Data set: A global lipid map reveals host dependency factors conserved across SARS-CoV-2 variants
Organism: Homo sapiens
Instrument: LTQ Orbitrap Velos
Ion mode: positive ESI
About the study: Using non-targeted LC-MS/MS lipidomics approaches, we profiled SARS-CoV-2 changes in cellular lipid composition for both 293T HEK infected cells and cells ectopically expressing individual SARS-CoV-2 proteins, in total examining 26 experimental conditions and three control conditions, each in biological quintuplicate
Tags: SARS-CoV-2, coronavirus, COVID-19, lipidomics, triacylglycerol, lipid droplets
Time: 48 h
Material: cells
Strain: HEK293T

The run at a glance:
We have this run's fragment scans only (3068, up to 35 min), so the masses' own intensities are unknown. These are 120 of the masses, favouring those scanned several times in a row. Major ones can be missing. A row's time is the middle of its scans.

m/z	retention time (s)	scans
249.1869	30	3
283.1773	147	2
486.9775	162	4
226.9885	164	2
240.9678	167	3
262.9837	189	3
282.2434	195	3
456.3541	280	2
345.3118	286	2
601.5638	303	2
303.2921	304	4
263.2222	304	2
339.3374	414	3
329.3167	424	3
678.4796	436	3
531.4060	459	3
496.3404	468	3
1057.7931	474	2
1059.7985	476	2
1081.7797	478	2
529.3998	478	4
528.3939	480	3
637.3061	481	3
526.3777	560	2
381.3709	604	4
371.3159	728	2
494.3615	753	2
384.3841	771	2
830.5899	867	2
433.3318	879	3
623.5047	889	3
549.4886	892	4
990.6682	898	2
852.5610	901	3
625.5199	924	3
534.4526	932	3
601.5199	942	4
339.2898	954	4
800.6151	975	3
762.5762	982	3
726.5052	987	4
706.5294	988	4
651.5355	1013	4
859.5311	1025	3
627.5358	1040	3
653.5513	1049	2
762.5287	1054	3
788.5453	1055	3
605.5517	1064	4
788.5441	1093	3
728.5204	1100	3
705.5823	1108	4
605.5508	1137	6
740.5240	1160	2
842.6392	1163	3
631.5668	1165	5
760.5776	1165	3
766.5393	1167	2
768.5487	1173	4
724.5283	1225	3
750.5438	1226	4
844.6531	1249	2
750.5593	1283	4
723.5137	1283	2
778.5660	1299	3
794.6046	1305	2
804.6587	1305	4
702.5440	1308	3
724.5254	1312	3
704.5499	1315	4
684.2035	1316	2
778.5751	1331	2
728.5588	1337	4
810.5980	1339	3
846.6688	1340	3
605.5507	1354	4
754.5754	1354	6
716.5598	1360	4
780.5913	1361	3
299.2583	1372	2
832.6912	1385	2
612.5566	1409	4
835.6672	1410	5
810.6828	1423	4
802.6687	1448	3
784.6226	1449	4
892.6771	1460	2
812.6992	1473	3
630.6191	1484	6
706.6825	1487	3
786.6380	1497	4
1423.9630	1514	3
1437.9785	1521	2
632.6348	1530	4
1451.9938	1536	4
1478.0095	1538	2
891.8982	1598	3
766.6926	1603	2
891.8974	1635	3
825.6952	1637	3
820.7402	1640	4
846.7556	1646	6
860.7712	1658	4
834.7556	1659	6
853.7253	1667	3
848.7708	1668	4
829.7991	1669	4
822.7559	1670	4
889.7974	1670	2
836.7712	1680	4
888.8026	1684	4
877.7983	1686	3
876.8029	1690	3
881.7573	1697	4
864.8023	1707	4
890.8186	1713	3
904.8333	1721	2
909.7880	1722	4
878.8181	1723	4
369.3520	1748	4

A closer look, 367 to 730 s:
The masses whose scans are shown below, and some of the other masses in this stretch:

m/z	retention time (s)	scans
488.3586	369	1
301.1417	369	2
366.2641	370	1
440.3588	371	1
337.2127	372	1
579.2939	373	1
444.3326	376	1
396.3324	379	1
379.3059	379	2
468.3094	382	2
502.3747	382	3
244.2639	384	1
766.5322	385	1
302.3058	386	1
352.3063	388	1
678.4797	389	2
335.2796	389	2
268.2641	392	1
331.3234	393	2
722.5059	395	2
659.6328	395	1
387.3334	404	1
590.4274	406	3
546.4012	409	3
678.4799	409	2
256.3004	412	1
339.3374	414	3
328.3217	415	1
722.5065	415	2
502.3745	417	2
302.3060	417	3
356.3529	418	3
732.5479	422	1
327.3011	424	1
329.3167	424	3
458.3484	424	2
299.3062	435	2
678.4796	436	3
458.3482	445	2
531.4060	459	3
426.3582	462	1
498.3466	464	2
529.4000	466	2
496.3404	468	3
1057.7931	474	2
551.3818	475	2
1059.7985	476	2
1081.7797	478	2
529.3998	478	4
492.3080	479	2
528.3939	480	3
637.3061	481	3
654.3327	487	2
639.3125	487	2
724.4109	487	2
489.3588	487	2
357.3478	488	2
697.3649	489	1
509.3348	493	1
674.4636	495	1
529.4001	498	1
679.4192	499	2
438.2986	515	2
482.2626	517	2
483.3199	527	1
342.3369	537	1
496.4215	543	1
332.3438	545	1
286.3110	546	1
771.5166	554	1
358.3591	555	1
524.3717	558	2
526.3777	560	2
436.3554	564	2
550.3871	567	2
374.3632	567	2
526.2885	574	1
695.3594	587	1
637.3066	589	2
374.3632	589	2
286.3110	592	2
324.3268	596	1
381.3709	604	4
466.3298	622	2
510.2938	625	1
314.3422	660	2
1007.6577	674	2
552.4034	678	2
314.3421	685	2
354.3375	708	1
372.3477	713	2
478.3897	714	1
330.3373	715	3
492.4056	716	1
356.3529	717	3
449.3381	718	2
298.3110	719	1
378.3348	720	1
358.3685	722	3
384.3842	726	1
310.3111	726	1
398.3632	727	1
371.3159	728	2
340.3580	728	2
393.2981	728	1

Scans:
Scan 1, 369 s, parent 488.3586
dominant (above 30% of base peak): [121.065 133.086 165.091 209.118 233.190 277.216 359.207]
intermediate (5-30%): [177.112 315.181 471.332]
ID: Likely CC(C)(C)CC(C)(C)c1ccc(OCCOCCOCCOCCOCCOCCO)cc1 (C26H46O7, [M+NH4]+).
Annotated peaks:
- 471.332 = C26H47O7+ loss of NH3
- 359.207 = C18H31O7+
- 315.181 = C16H27O6+
- 233.190 = C16H25O+
- 209.118 = C12H17O3+
- 165.091 = C10H13O2+
- 121.065 = C8H9O+
Ranked candidates for C26H46O7 [M+NH4]+:
- CC(C)(C)CC(C)(C)c1ccc(OCCOCCOCCOCCOCCOCCO)cc1 (0.73)
- not listed (0.27)

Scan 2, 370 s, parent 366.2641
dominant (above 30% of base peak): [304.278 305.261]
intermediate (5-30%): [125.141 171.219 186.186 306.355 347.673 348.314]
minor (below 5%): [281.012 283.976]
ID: Best ion formula, uncertain: C21H36NO4+. Some main peaks are unassigned, so the spectrum may be mixed.

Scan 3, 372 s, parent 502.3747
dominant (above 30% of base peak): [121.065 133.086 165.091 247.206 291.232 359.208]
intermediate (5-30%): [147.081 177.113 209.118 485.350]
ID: [M+NH4]+ of C27H48O7; a weak lead is CCCCCCCCCc1ccc(OCCOCCOCCOCCOCCOCCO)cc1 or something close to it.
Annotated peaks:
- 359.208 = C18H31O7+
- 247.206 = C17H27O+
- 209.118 = C12H17O3+
- 165.091 = C10H13O2+
- 147.081 = C10H11O+
- 121.065 = C8H9O+
Ranked candidates for C27H48O7 [M+NH4]+:
- CCCCCCCCCc1ccc(OCCOCCOCCOCCOCCOCCO)cc1 (0.37)
- CCCCCCC(C)(C)c1ccc(OCCOCCOCCOCCOCCOCCO)cc1 (0.29)
- CCC(C)CCC(CC)c1ccc(OCCOCCOCCOCCOCCOCCO)cc1 (0.04)
- not listed (0.30)

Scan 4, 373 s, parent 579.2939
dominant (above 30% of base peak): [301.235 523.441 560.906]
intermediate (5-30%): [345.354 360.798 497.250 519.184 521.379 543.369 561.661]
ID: Best ion formula, uncertain: C32H44NaO8+. Another ion of the same compound would help confirm this. Some main peaks are unassigned, so the spectrum may be mixed.

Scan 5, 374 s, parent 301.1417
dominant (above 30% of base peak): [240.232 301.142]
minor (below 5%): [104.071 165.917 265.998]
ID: Best ion formula, uncertain: C16H22NaO4+. This scan alone may not settle the call.

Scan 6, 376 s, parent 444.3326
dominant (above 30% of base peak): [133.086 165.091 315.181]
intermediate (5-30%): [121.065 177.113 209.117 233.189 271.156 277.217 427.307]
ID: Likely CC(C)(C)CC(C)(C)c1ccc(OCCOCCOCCOCCOCCO)cc1 (C24H42O6, [M+NH4]+). Class: Benzene and substituted derivatives.
Annotated peaks:
- 427.307 = C24H43O6+ loss of NH3
- 315.181 = C16H27O6+
- 209.117 = C12H17O3+
- 165.091 = C10H13O2+
- 121.065 = C8H9O+
Ranked candidates for C24H42O6 [M+NH4]+:
- CC(C)(C)CC(C)(C)c1ccc(OCCOCCOCCOCCOCCO)cc1 (0.71)
- CCCCCC(C)(C)c1ccc(OCCOCCOCCOCCOCCO)cc1 (0.04)
- not listed (0.25)

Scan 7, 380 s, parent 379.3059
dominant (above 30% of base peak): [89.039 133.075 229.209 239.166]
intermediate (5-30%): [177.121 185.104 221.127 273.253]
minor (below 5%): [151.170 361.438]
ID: Ion formula C20H43O6+; adduct and structure open. This scan alone may not settle the call. Some main peaks are unassigned, so the spectrum may be mixed.

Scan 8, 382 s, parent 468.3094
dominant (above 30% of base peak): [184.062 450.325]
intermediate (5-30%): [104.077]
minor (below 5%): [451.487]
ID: Ion formula C22H47NO7P+; adduct and structure open. This scan alone may not settle the call. Some main peaks are unassigned, so the spectrum may be mixed.

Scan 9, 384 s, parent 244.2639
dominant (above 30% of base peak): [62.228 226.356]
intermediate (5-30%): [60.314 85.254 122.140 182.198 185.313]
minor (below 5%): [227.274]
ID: Best ion formula, uncertain: C15H34NO+. Some main peaks are unassigned, so the spectrum may be mixed.

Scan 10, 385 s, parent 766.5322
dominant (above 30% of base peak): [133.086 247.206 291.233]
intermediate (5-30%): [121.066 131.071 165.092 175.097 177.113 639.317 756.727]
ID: [M+NH4]+ of C39H72O13; a weak lead is CCCCCCCCCc1ccc(OCCOCCOCCOCCOCCOCCOCCOCCOCCOCCOCCOCCO)cc1 or something close to it. Class: Phenol ethers.
Annotated peaks:
- 291.233 = C19H31O2+
- 247.206 = C17H27O+
- 175.097 = C8H15O4+
- 165.092 = C10H13O2+
- 133.086 = C6H13O3+
- 131.071 = C6H11O3+
- 121.066 = C8H9O+
Ranked candidates for C39H72O13 [M+NH4]+:
- CCCCCCCCCc1ccc(OCCOCCOCCOCCOCCOCCOCCOCCOCCOCCOCCOCCO)cc1 (0.36)
- CCC(C)CCC(CC)c1ccc(OCCOCCOCCOCCOCCOCCOCCOCCOCCOCCOCCOCCO)cc1 (0.04)
- CCCCCCC(C)(C)c1ccc(OCCOCCOCCOCCOCCOCCOCCOCCOCCOCCOCCOCCO)cc1 (0.03)
- not listed (0.57)

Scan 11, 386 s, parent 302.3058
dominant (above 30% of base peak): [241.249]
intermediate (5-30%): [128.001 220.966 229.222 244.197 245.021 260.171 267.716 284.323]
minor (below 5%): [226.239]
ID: Ion formula C18H40NO2+; adduct and structure open. Some main peaks are unassigned, so the spectrum may be mixed.

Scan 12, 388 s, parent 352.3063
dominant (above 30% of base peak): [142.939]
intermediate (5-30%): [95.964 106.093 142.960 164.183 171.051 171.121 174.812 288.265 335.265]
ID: Best ion formula, uncertain: C18H42NO5+. Another ion of the same compound would help confirm this. Some main peaks are unassigned, so the spectrum may be mixed.

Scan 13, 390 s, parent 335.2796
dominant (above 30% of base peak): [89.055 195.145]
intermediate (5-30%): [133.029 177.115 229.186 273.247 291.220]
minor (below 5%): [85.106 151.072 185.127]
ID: Ion formula C18H39O5+; adduct and structure open. This scan alone may not settle the call. Some main peaks are unassigned, so the spectrum may be mixed.

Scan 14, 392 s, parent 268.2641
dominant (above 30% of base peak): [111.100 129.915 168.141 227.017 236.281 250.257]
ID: Best ion formula, uncertain: C17H34NO+. This scan alone may not settle the call. Some main peaks are unassigned, so the spectrum may be mixed.

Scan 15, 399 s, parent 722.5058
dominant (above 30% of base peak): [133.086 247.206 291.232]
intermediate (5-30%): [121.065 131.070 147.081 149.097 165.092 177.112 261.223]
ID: [M+NH4]+ of C37H68O12; a weak lead is CCCCCCCCCc1ccc(OCCOCCOCCOCCOCCOCCOCCOCCOCCOCCOCCO)cc1 or something close to it.
Annotated peaks:
- 291.232 = C19H31O2+
- 261.223 = C18H29O+
- 247.206 = C17H27O+
- 177.112 = C8H17O4+
- 165.092 = C10H13O2+
- 149.097 = C10H13O+
- 147.081 = C10H11O+
- 133.086 = C6H13O3+
- 131.070 = C6H11O3+
- 121.065 = C8H9O+
Ranked candidates for C37H68O12 [M+NH4]+:
- CCCCCCCCCc1ccc(OCCOCCOCCOCCOCCOCCOCCOCCOCCOCCOCCO)cc1 (0.39)
- CCCCCCC(C)(C)c1ccc(OCCOCCOCCOCCOCCOCCOCCOCCOCCOCCOCCO)cc1 (0.05)
- CCC(C)CCC(CC)c1ccc(OCCOCCOCCOCCOCCOCCOCCOCCOCCOCCOCCO)cc1 (0.05)
- CCCCCC(C)(CC)c1ccc(OCCOCCOCCOCCOCCOCCOCCOCCOCCOCCOCCO)cc1 (0.04)
- not listed (0.47)

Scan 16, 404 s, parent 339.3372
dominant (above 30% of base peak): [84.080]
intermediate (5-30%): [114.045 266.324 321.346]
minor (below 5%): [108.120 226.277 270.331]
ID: Best ion formula, uncertain: C21H43N2O+. This scan alone may not settle the call.
Annotated peaks:
- 84.080 = C5H10N+

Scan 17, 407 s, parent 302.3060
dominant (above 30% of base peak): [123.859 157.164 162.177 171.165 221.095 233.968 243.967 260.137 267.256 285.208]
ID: Best ion formula, uncertain: C18H40NO2+. Some main peaks are unassigned, so the spectrum may be mixed.

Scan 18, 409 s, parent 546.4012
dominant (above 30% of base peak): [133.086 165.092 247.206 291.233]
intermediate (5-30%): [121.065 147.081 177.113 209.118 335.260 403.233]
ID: [M+NH4]+ of C29H52O8; a weak lead is CCCCCCCCCc1ccc(OCCOCCOCCOCCOCCOCCOCCO)cc1 or something close to it.
Annotated peaks:
- 403.233 = C20H35O8+
- 291.233 = C19H31O2+
- 247.206 = C17H27O+
- 209.118 = C12H17O3+
- 165.092 = C10H13O2+
- 147.081 = C10H11O+
- 121.065 = C8H9O+
Ranked candidates for C29H52O8 [M+NH4]+:
- CCCCCCCCCc1ccc(OCCOCCOCCOCCOCCOCCOCCO)cc1 (0.21)
- CCCCCCC(C)(C)c1ccc(OCCOCCOCCOCCOCCOCCOCCO)cc1 (0.17)
- not listed (0.62)

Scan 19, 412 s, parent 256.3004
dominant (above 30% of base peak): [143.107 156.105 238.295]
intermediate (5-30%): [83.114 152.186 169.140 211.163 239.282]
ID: Best ion formula, uncertain: C17H38N+. Some main peaks are unassigned, so the spectrum may be mixed.

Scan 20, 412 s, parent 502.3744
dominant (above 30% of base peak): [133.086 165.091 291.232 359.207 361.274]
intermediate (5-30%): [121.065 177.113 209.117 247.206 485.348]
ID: Ion formula C27H52NO7+; adduct and structure open.
Annotated peaks:
- 485.348 = C27H49O7+ loss of NH3
- 359.207 = C18H31O7+
- 247.206 = C17H27O+
- 209.117 = C12H17O3+
- 165.091 = C10H13O2+
- 121.065 = C8H9O+

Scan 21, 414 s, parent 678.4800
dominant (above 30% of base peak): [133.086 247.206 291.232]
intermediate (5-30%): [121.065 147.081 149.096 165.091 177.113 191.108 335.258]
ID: [M+NH4]+ of C35H64O11; a weak lead is CCCCCCCCCc1ccc(OCCOCCOCCOCCOCCOCCOCCOCCOCCOCCO)cc1 or something close to it. Class: Phenol ethers.
Annotated peaks:
- 335.258 = C21H35O3+
- 291.232 = C19H31O2+
- 247.206 = C17H27O+
- 191.108 = C12H15O2+
- 177.113 = C8H17O4+
- 165.091 = C10H13O2+
- 149.096 = C10H13O+
- 147.081 = C10H11O+
- 133.086 = C6H13O3+
- 121.065 = C8H9O+
Ranked candidates for C35H64O11 [M+NH4]+:
- CCCCCCCCCc1ccc(OCCOCCOCCOCCOCCOCCOCCOCCOCCOCCO)cc1 (0.34)
- CC(C)CC(C)CC(C)c1ccc(OCCOCCOCCOCCOCCOCCOCCOCCOCCOCCO)cc1 (0.06)
- CCC(C)CCC(CC)c1ccc(OCCOCCOCCOCCOCCOCCOCCOCCOCCOCCO)cc1 (0.06)
- CCCCCCC(C)(C)c1ccc(OCCOCCOCCOCCOCCOCCOCCOCCOCCOCCO)cc1 (0.04)
- CC(C)CCCCCCc1ccc(OCCOCCOCCOCCOCCOCCOCCOCCOCCOCCO)cc1 (0.03)
- not listed (0.47)

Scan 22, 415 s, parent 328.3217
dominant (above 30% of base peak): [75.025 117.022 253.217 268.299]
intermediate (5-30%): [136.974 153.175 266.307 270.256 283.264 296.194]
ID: Best ion formula, uncertain: C20H42NO2+.

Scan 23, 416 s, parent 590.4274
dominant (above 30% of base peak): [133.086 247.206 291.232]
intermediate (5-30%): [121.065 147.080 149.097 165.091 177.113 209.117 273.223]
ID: [M+NH4]+ of C31H56O9; a weak lead is CCCCCCCCCc1ccc(OCCOCCOCCOCCOCCOCCOCCOCCO)cc1 or something close to it.
Annotated peaks:
- 291.232 = C19H31O2+
- 247.206 = C17H27O+
- 209.117 = C12H17O3+
- 165.091 = C10H13O2+
- 149.097 = C10H13O+
- 147.080 = C10H11O+
- 121.065 = C8H9O+
Ranked candidates for C31H56O9 [M+NH4]+:
- CCCCCCCCCc1ccc(OCCOCCOCCOCCOCCOCCOCCOCCO)cc1 (0.32)
- CCCCCCC(C)(C)c1ccc(OCCOCCOCCOCCOCCOCCOCCOCCO)cc1 (0.06)
- CCC(C)CCC(CC)c1ccc(OCCOCCOCCOCCOCCOCCOCCOCCO)cc1 (0.04)
- CCCCC(CCCC)c1ccc(OCCOCCOCCOCCOCCOCCOCCOCCO)cc1 (0.04)
- CCCCCC(C)(CC)c1ccc(OCCOCCOCCOCCOCCOCCOCCOCCO)cc1 (0.03)
- not listed (0.51)

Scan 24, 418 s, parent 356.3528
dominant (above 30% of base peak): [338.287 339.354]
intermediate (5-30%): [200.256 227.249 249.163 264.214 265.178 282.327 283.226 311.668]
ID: Best ion formula, uncertain: C22H46NO2+. Some main peaks are unassigned, so the spectrum may be mixed.

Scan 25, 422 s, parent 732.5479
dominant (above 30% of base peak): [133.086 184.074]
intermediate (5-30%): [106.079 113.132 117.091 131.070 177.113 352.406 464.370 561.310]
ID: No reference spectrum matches. No formula scored well. Small ions: 133.086 C6H13O3+, 131.070 C6H11O3+, 117.091 C6H13O2+, 113.132 C8H17+. Possible markers: 133.086 (polyethylene glycol unit).

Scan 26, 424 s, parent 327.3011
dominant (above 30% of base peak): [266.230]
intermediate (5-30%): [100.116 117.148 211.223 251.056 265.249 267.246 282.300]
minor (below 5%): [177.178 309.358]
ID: Best ion formula, uncertain: C19H39N2O2+. Some main peaks are unassigned, so the spectrum may be mixed.

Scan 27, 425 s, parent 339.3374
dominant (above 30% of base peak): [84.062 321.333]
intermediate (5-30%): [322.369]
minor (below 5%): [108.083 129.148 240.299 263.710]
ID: Best ion formula, uncertain: C21H43N2O+. This scan alone may not settle the call. Some main peaks are unassigned, so the spectrum may be mixed.

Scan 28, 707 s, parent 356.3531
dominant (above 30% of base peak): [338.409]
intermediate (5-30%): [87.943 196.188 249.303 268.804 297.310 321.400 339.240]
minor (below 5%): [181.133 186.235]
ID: Best ion formula, uncertain: C22H46NO2+. Some main peaks are unassigned, so the spectrum may be mixed.

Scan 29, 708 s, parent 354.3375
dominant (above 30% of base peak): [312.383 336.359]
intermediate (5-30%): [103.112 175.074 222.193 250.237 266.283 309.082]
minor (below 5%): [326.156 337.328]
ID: Best ion formula, uncertain: C22H44NO2+. This scan alone may not settle the call. Some main peaks are unassigned, so the spectrum may be mixed.

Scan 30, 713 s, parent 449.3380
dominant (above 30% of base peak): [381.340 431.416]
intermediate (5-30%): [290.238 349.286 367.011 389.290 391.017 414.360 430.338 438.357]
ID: Best ion formula, uncertain: C26H45N2O4+. This scan alone may not settle the call. Some main peaks are unassigned, so the spectrum may be mixed.

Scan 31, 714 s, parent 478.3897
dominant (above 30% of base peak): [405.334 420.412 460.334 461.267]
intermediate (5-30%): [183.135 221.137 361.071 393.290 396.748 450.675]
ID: Best ion formula, uncertain: C29H52NO4+. This scan alone may not settle the call. Some main peaks are unassigned, so the spectrum may be mixed.

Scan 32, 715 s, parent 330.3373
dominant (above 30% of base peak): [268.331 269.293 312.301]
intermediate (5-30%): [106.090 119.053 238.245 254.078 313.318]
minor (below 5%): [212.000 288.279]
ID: Best ion formula, uncertain: C20H44NO2+. This scan alone may not settle the call. Some main peaks are unassigned, so the spectrum may be mixed.

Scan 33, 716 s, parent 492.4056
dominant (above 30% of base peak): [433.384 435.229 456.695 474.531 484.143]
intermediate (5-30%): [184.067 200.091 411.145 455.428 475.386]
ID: Best ion formula, uncertain: C30H54NO4+. Some main peaks are unassigned, so the spectrum may be mixed.

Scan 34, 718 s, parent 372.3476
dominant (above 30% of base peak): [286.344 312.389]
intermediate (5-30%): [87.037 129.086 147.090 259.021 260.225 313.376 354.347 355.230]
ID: Best ion formula, uncertain: C22H46NO3+. Some main peaks are unassigned, so the spectrum may be mixed.

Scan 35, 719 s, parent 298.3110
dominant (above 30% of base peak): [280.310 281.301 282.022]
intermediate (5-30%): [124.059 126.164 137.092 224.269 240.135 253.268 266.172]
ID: Best ion formula, uncertain: C19H40NO+. Some main peaks are unassigned, so the spectrum may be mixed.

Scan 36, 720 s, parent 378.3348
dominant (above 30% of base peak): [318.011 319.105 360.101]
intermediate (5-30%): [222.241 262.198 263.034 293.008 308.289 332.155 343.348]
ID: Best ion formula, uncertain: C22H45NNaO2+. Another ion of the same compound would help confirm this. Some main peaks are unassigned, so the spectrum may be mixed.

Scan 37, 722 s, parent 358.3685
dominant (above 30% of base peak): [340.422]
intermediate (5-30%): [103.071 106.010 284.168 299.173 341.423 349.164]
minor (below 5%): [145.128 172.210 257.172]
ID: Best ion formula, uncertain: C22H48NO2+. Some main peaks are unassigned, so the spectrum may be mixed.

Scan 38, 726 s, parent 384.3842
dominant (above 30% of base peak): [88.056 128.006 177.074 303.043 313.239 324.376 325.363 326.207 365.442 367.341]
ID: Best ion formula, uncertain: C24H50NO2+. Some main peaks are unassigned, so the spectrum may be mixed.

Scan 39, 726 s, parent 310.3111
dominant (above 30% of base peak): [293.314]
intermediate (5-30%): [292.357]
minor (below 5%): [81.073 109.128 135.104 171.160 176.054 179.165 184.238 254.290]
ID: Ion formula C20H40NO+; adduct and structure open. This scan alone may not settle the call. Some main peaks are unassigned, so the spectrum may be mixed.

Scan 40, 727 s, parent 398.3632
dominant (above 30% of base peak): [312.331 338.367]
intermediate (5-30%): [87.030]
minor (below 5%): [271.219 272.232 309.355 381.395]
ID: Best ion formula, uncertain: C24H48NO3+. This scan alone may not settle the call. Some main peaks are unassigned, so the spectrum may be mixed.

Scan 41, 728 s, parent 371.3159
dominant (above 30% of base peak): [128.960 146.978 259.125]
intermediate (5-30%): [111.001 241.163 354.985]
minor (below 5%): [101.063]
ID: Ion formula C22H43O4+; adduct and structure open. This scan alone may not settle the call. Some main peaks are unassigned, so the spectrum may be mixed.

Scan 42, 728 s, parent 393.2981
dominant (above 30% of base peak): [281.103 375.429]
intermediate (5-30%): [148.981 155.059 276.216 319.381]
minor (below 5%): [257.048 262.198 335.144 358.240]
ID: Ion formula C22H42NaO4+; adduct and structure open. Another ion of the same compound would help confirm this. Some main peaks are unassigned, so the spectrum may be mixed.

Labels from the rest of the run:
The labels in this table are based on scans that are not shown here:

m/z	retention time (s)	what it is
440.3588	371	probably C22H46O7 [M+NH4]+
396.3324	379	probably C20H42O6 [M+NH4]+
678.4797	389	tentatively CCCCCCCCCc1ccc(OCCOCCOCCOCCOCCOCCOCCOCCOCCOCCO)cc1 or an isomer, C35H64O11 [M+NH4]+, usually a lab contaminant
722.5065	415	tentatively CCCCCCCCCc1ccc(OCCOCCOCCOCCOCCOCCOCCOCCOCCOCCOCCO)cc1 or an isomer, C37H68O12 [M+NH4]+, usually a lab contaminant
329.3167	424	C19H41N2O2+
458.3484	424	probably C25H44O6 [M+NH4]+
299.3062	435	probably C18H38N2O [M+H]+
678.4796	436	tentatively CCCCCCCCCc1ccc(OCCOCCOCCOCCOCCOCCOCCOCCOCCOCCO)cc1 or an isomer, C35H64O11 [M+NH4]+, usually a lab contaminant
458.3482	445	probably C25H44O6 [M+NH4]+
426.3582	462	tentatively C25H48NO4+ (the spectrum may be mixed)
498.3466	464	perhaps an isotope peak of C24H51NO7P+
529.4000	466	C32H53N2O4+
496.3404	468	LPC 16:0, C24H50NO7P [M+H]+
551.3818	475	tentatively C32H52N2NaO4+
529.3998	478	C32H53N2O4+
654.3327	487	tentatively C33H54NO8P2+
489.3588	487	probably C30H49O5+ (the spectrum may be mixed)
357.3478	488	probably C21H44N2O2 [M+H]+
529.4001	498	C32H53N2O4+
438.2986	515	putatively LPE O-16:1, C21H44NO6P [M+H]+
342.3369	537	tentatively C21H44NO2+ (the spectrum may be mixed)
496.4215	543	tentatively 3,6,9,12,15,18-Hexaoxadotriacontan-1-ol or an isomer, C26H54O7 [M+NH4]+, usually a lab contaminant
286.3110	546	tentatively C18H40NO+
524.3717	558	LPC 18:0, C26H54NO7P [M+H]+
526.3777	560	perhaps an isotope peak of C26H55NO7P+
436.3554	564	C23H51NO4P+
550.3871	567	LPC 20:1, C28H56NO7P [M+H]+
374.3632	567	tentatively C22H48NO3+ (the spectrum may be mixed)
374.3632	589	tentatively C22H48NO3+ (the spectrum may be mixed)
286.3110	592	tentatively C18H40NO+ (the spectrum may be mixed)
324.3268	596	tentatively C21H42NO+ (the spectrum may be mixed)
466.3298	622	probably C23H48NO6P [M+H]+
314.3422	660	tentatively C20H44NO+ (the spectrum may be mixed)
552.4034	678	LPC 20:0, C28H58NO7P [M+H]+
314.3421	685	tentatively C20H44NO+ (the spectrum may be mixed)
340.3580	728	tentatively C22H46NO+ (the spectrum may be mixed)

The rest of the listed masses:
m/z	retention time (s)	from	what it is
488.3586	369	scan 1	likely CC(C)(C)CC(C)(C)c1ccc(OCCOCCOCCOCCOCCOCCO)cc1, C26H46O7 [M+NH4]+, usually a lab contaminant
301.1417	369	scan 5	tentatively C16H22NaO4+
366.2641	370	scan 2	tentatively C21H36NO4+ (the spectrum may be mixed)
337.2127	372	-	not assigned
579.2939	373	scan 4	tentatively C32H44NaO8+ (the spectrum may be mixed)
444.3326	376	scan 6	likely CC(C)(C)CC(C)(C)c1ccc(OCCOCCOCCOCCOCCO)cc1, C24H42O6 [M+NH4]+, usually a lab contaminant
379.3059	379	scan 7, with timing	probably [M+H]+ of the molecule that gives 396.3324 (C20H42O6)
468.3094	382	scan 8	probably C22H47NO7P+ (the spectrum may be mixed)
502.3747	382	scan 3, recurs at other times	tentatively CCCCCCCCCc1ccc(OCCOCCOCCOCCOCCOCCO)cc1 or an isomer, C27H48O7 [M+NH4]+, usually a lab contaminant (perhaps background, or a peak's tail)
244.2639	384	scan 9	tentatively C15H34NO+ (the spectrum may be mixed)
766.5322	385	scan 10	tentatively CCCCCCCCCc1ccc(OCCOCCOCCOCCOCCOCCOCCOCCOCCOCCOCCOCCO)cc1 or an isomer, C39H72O13 [M+NH4]+, usually a lab contaminant
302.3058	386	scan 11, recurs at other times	probably C18H40NO2+ (the spectrum may be mixed) (perhaps background, or a peak's tail)
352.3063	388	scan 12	tentatively C18H42NO5+ (the spectrum may be mixed)
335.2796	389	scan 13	probably C18H39O5+ (the spectrum may be mixed)
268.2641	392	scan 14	tentatively C17H34NO+ (the spectrum may be mixed)
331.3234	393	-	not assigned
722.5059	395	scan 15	tentatively CCCCCCCCCc1ccc(OCCOCCOCCOCCOCCOCCOCCOCCOCCOCCOCCO)cc1 or an isomer, C37H68O12 [M+NH4]+, usually a lab contaminant
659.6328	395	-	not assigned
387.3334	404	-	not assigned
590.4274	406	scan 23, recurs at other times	tentatively CCCCCCCCCc1ccc(OCCOCCOCCOCCOCCOCCOCCOCCO)cc1 or an isomer, C31H56O9 [M+NH4]+, usually a lab contaminant (perhaps background, or a peak's tail)
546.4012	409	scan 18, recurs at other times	tentatively CCCCCCCCCc1ccc(OCCOCCOCCOCCOCCOCCOCCO)cc1 or an isomer, C29H52O8 [M+NH4]+, usually a lab contaminant (perhaps background, or a peak's tail)
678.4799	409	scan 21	tentatively CCCCCCCCCc1ccc(OCCOCCOCCOCCOCCOCCOCCOCCOCCOCCO)cc1 or an isomer, C35H64O11 [M+NH4]+, usually a lab contaminant
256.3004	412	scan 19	tentatively C17H38N+ (the spectrum may be mixed)
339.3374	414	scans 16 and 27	tentatively C21H43N2O+
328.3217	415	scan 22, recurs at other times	tentatively C20H42NO2+ (perhaps background, or a peak's tail)
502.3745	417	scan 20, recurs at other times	C27H52NO7+ (perhaps background, or a peak's tail)
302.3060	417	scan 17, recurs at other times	tentatively C18H40NO2+ (the spectrum may be mixed) (perhaps background, or a peak's tail)
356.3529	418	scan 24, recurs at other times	tentatively C22H46NO2+ (the spectrum may be mixed) (perhaps background, or a peak's tail)
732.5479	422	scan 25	not assigned
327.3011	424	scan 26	tentatively C19H39N2O2+ (the spectrum may be mixed)
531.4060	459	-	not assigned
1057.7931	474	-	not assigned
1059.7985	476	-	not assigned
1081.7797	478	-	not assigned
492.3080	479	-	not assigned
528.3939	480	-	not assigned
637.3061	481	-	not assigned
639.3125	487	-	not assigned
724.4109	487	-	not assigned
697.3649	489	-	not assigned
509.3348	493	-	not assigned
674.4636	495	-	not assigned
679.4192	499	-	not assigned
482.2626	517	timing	probably [M+2Na-H]+ of the molecule that gives 438.2986 (putatively LPE O-16:1)
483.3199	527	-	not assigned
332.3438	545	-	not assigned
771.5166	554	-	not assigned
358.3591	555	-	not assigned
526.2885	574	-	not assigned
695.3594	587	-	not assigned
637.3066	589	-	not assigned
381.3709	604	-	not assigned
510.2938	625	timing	probably [M+2Na-H]+ of the molecule that gives 466.3298 (C23H48NO6P)
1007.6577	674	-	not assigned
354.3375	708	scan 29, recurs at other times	tentatively C22H44NO2+ (the spectrum may be mixed) (perhaps background, or a peak's tail)
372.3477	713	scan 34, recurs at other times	tentatively C22H46NO3+ (the spectrum may be mixed) (perhaps background, or a peak's tail)
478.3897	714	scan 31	tentatively C29H52NO4+ (the spectrum may be mixed)
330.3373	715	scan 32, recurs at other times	tentatively C20H44NO2+ (the spectrum may be mixed) (perhaps background, or a peak's tail)
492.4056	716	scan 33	tentatively C30H54NO4+ (the spectrum may be mixed)
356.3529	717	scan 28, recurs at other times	tentatively C22H46NO2+ (the spectrum may be mixed) (perhaps background, or a peak's tail)
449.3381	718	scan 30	tentatively C26H45N2O4+ (the spectrum may be mixed)
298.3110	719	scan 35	tentatively C19H40NO+ (the spectrum may be mixed)
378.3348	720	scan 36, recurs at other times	tentatively C22H45NNaO2+ (the spectrum may be mixed) (perhaps background, or a peak's tail)
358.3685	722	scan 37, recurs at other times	tentatively C22H48NO2+ (the spectrum may be mixed) (perhaps background, or a peak's tail)
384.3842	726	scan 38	tentatively C24H50NO2+ (the spectrum may be mixed)
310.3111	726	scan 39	probably C20H40NO+ (the spectrum may be mixed)
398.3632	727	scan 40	tentatively C24H48NO3+ (the spectrum may be mixed)
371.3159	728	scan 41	probably C22H43O4+ (the spectrum may be mixed)
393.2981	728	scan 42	probably C22H42NaO4+ (the spectrum may be mixed)

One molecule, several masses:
- At 379 s, 2 masses probably come from one molecule, C20H42O6: 396.3324 [M+NH4]+ and 379.3059 [M+H]+.
- At 515 s, 2 masses probably come from one molecule, putatively LPE O-16:1 (C21H44NO6P): 438.2986 [M+H]+ and 482.2626 [M+2Na-H]+.
- At 622 s, 2 masses probably come from one molecule, C23H48NO6P: 466.3298 [M+H]+ and 510.2938 [M+2Na-H]+.